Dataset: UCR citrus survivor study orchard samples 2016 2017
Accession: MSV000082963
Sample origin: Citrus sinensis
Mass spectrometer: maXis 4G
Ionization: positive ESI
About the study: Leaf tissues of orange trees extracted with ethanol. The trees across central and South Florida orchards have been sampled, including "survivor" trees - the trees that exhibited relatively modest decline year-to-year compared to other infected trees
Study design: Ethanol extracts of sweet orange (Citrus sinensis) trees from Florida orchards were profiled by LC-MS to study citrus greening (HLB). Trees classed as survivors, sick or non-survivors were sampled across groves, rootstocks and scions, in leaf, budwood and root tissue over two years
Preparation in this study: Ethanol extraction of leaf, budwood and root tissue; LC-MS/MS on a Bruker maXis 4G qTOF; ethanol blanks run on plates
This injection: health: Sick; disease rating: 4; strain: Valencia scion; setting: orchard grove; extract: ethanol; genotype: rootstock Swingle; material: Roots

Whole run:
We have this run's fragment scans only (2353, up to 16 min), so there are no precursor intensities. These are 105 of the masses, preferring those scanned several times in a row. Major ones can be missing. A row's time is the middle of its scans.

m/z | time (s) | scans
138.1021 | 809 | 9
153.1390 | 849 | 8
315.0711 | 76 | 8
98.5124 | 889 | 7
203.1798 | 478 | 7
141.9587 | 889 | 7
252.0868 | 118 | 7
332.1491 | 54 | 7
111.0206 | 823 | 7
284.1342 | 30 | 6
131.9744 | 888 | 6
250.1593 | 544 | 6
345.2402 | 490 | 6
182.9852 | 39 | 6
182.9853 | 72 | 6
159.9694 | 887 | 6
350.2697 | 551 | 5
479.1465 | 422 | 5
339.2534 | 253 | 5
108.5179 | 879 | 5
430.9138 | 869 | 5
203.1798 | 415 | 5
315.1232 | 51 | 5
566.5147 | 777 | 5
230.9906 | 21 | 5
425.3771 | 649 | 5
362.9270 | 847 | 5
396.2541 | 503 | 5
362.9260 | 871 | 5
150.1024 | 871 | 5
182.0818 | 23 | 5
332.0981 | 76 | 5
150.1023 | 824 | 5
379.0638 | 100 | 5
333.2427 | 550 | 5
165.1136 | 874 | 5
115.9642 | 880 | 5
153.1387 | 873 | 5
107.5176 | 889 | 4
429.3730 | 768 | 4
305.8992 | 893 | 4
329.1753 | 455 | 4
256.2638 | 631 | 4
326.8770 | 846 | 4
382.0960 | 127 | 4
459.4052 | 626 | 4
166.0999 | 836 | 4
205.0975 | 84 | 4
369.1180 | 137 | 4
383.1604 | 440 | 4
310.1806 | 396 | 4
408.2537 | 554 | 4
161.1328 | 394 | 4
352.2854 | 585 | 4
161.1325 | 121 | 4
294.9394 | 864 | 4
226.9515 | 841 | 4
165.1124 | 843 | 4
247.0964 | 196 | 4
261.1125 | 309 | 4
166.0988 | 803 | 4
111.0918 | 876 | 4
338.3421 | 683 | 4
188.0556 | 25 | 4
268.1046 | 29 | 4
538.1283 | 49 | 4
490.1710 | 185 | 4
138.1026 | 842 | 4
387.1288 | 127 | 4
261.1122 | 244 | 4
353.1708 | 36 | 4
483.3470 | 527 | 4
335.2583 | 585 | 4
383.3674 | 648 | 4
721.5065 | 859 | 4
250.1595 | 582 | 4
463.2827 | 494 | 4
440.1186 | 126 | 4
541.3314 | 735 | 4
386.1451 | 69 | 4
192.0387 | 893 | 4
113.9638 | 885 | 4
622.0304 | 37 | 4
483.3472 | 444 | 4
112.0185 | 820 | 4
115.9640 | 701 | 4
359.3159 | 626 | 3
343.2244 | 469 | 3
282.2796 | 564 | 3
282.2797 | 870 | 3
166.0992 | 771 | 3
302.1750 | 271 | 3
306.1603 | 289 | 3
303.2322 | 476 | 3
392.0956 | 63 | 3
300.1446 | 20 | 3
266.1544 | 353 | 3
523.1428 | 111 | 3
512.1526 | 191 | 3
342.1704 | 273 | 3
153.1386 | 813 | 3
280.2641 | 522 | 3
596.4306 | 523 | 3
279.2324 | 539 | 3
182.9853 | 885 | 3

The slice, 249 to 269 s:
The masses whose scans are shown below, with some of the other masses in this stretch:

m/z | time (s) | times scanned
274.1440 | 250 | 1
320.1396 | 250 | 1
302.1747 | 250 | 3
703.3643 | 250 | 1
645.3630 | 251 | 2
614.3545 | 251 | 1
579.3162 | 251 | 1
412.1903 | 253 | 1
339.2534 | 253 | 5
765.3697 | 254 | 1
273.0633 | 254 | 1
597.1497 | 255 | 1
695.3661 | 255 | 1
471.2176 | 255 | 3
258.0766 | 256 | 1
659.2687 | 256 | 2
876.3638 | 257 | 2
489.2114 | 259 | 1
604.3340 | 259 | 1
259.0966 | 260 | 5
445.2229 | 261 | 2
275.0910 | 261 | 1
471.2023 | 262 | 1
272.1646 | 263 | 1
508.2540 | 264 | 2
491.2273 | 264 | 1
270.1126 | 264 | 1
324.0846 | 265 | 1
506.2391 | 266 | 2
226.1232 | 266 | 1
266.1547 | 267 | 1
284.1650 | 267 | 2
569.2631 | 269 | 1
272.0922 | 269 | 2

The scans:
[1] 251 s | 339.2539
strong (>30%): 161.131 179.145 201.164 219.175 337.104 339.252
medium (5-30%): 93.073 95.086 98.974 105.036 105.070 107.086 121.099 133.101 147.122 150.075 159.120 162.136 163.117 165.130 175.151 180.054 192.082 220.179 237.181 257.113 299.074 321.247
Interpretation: Ion formula C20H35O4+; adduct and structure open. This scan alone may not settle the call. Some main peaks are unassigned, so the spectrum may be mixed.

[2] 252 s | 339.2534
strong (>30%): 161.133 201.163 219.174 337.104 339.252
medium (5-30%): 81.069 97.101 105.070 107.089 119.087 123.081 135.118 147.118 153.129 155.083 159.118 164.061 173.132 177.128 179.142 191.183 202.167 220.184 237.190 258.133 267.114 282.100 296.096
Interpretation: Ion formula C20H35O4+; adduct and structure open. (p = 0.91).
Annotated peaks: m/z 339.252 precursor | m/z 219.174 C15H23O+ | m/z 179.142 C12H19O+ | m/z 177.128 C12H17O+ | m/z 173.132 C13H17+ | m/z 161.133 C12H17+ | m/z 153.129 C10H17O+ | m/z 147.118 C11H15+ | m/z 135.118 C10H15+ | m/z 123.081 C8H11O+ | m/z 119.087 C9H11+ | m/z 105.070 C8H9+ | m/z 97.101 C7H13+ | m/z 81.069 C6H9+

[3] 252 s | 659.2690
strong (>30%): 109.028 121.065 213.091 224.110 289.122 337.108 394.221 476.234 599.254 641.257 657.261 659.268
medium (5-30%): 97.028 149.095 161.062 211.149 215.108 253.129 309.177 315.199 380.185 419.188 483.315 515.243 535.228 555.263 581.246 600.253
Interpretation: Ion formula probably C32H44NaO13+. Another ion of the same compound would help confirm this.

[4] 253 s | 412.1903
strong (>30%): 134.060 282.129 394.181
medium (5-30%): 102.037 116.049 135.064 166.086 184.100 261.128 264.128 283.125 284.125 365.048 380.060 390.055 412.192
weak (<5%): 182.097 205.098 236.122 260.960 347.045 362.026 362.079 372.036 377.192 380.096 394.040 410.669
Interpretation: Ion formula probably C19H30N3O5S+. (p = 0.60).
Annotated peaks: m/z 412.192 precursor | m/z 394.181 C19H28N3O4S+ | m/z 284.125 C12H18N3O5+ | m/z 282.129 C15H22O3S+• | m/z 264.128 C11H22NO4S+ | m/z 261.128 C11H21N2O3S+ | m/z 236.122 C12H18N3S+ | m/z 182.097 C13H12N+ | m/z 166.086 C9H12NO2+ | m/z 134.060 C8H8NO+ | m/z 116.049 C8H6N+ | m/z 102.037 C4H8NS+

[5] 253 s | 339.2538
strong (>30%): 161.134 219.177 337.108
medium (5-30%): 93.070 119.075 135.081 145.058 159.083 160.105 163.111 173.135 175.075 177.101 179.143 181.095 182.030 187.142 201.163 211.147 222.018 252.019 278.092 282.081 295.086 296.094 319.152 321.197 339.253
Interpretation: Ion formula C20H35O4+; adduct and structure open. This scan alone may not settle the call. Some main peaks are unassigned, so the spectrum may be mixed.

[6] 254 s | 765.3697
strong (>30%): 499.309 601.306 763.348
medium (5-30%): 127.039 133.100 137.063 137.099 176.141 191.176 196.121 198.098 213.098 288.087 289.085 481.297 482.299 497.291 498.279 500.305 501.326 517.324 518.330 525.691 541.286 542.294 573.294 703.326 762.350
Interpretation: Ion formula probably C39H57O15+.

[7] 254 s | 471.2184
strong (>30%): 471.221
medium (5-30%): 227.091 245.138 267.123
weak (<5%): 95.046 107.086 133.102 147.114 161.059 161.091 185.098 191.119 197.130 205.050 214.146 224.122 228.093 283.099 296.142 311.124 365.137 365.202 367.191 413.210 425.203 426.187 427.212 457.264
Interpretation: Fragments with one fitting formula: 107.086 C8H11+.

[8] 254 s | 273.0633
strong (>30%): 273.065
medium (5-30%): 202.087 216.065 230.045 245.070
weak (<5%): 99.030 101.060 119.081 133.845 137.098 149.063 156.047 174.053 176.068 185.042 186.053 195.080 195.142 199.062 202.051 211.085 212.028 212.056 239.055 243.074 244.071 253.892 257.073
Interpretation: Fragments with one fitting formula: 101.060 C5H9O2+.

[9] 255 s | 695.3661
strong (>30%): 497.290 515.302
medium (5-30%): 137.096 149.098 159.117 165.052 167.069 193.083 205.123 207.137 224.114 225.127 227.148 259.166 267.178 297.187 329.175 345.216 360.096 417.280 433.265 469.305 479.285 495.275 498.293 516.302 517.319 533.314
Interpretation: Ion formula probably C36H55O13+. This scan alone may not settle the call. (p = 0.77).
Annotated peaks: m/z 515.302 C30H43O7+ | m/z 497.290 C30H41O6+ | m/z 479.285 C23H43O10+ | m/z 329.175 C20H25O4+ | m/z 225.127 C16H17O+ | m/z 205.123 C13H17O2+ | m/z 159.117 C12H15+ | m/z 137.096 C9H13O+

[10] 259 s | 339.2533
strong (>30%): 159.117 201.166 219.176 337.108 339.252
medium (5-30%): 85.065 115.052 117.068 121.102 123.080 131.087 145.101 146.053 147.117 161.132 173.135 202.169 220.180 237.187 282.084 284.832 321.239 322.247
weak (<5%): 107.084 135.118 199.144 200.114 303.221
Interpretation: Ion formula C20H35O4+; adduct and structure open. This scan alone may not settle the call. (p = 0.92).
Annotated peaks: m/z 339.252 precursor | m/z 219.176 C15H23O+ | m/z 161.132 C12H17+ | m/z 159.117 C12H15+ | m/z 147.117 C11H15+ | m/z 145.101 C11H13+ | m/z 135.118 C10H15+ | m/z 123.080 C8H11O+ | m/z 121.102 C9H13+ | m/z 85.065 C5H9O+

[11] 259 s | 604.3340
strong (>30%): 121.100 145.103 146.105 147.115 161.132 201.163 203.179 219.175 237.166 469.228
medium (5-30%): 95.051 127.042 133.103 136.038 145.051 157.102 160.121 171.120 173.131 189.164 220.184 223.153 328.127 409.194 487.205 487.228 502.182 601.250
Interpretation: Fragments with one fitting formula: 161.132 C12H17+, 157.102 C12H13+, 145.051 C7H5N4+.

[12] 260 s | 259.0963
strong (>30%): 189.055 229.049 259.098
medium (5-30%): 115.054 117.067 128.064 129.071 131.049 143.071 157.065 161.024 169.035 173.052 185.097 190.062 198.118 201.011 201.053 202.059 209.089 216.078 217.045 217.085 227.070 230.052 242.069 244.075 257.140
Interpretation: Ion formula probably C15H15O4+. (p = 0.69).
Annotated peaks: m/z 259.098 precursor | m/z 229.049 C13H9O4+ | m/z 227.070 C14H11O3+ | m/z 216.078 C13H12O3+• | m/z 190.062 C11H10O3+• | m/z 189.055 C11H9O3+ | m/z 185.097 C13H13O+ | m/z 161.024 C9H5O3+ | m/z 157.065 C11H9O+ | m/z 143.071 C7H11O3+ | m/z 131.049 C9H7O+ | m/z 115.054 C9H7+
Structure candidates for C15H14O4 [M+H]+, most likely first: 5-Methoxyseselin, COc1cc2c(c3oc(=O)ccc13)C=CC(C)(C)O2 0.10 | not listed 0.90

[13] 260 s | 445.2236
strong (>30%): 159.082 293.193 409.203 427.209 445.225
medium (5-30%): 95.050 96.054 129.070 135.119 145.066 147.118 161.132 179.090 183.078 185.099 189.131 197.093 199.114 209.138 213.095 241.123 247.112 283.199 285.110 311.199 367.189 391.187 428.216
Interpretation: Ion formula C25H33O7+; adduct and structure open. This scan alone may not settle the call.

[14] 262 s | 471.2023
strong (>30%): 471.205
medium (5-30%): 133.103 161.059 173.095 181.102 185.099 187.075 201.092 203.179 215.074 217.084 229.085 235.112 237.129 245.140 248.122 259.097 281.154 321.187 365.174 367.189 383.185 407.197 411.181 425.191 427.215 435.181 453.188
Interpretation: [M+H]+ of C26H30O8; probably Limonin, CC1(C)OC2CC(=O)OCC23C1CC(=O)C1(C)C3CCC2(C)C(c3ccoc3)OC(=O)C3OC321 or a near isomer.

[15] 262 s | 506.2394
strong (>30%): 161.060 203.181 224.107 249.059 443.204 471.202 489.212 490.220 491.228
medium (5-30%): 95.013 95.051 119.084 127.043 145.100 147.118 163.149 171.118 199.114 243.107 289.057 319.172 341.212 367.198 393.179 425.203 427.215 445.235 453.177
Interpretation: Ion formula probably C26H36NO9+.

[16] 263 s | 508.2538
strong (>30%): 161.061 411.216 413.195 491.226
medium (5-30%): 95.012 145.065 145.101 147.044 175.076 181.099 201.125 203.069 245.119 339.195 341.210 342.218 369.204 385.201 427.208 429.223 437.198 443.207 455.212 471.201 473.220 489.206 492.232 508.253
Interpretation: Ion formula probably C26H38NO9+. This scan alone may not settle the call.

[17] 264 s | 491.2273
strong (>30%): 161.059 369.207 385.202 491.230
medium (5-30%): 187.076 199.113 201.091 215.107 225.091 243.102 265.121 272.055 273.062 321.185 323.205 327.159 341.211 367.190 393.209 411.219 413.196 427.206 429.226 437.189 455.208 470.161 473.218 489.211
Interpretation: Ion formula probably C26H35O9+. (p = 0.65).
Annotated peaks: m/z 491.230 precursor | m/z 473.218 C26H33O8+ | m/z 455.208 C26H31O7+ | m/z 413.196 C24H29O6+ | m/z 385.202 C23H29O5+ | m/z 369.207 C23H29O4+ | m/z 367.190 C23H27O4+ | m/z 341.211 C22H29O3+ | m/z 327.159 C20H23O4+ | m/z 321.185 C22H25O2+ | m/z 273.062 C11H13O8+ | m/z 243.102 C15H15O3+ | m/z 225.091 C15H13O2+ | m/z 215.107 C14H15O2+ | m/z 201.091 C13H13O2+ | m/z 187.076 C12H11O2+

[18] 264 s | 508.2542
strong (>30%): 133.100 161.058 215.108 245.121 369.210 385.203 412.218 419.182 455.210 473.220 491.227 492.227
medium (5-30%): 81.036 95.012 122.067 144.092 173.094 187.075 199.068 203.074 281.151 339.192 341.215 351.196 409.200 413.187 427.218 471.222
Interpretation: Ion formula probably C26H38NO9+.

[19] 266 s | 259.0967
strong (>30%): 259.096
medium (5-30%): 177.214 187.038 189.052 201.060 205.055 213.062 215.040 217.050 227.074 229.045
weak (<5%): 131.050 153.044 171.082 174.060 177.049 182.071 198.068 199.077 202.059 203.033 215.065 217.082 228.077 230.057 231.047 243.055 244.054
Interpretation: Ion formula C15H15O4+; adduct and structure open.

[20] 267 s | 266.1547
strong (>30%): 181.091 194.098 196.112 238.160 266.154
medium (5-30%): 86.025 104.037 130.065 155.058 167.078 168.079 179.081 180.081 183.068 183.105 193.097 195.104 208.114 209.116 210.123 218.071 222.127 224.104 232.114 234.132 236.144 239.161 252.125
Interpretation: Ion formula probably C18H20NO+. May be an in-source fragment.

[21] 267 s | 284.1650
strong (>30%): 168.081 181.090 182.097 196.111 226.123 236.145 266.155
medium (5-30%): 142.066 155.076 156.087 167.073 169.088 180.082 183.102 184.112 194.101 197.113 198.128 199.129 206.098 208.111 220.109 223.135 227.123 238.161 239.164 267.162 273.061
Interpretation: Ion formula C18H22NO2+; adduct and structure open. This scan alone may not settle the call.

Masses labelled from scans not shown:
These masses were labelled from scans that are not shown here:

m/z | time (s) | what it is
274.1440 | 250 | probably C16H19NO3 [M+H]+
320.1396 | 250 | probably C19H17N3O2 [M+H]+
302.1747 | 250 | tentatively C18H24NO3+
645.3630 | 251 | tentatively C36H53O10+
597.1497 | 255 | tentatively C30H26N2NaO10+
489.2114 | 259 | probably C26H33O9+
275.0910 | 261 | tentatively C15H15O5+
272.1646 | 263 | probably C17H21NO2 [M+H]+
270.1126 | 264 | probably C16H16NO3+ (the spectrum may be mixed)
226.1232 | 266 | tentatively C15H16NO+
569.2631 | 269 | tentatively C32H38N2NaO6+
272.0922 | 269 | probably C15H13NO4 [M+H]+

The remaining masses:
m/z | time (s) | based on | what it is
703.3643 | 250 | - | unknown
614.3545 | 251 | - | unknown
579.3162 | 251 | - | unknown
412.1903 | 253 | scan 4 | tentatively C19H30N3O5S+
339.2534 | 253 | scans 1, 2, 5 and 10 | probably C20H35O4+ (the spectrum may be mixed)
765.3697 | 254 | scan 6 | tentatively C39H57O15+
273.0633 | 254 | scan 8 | unknown
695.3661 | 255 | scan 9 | tentatively C36H55O13+
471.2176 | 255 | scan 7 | unknown
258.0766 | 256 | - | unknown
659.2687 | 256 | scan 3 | tentatively C32H44NaO13+
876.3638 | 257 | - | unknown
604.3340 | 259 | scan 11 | unknown
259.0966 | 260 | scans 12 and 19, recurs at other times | tentatively C15H15O4+ (perhaps background, or a peak's tail)
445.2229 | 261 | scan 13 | probably C25H33O7+
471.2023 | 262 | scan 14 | likely Limonin or an isomer, C26H30O8 [M+H]+
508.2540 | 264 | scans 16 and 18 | tentatively C26H38NO9+
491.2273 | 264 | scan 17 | tentatively C26H35O9+
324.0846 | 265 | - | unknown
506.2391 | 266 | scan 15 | tentatively C26H36NO9+
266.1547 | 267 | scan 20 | tentatively C18H20NO+
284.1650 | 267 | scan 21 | probably C18H22NO2+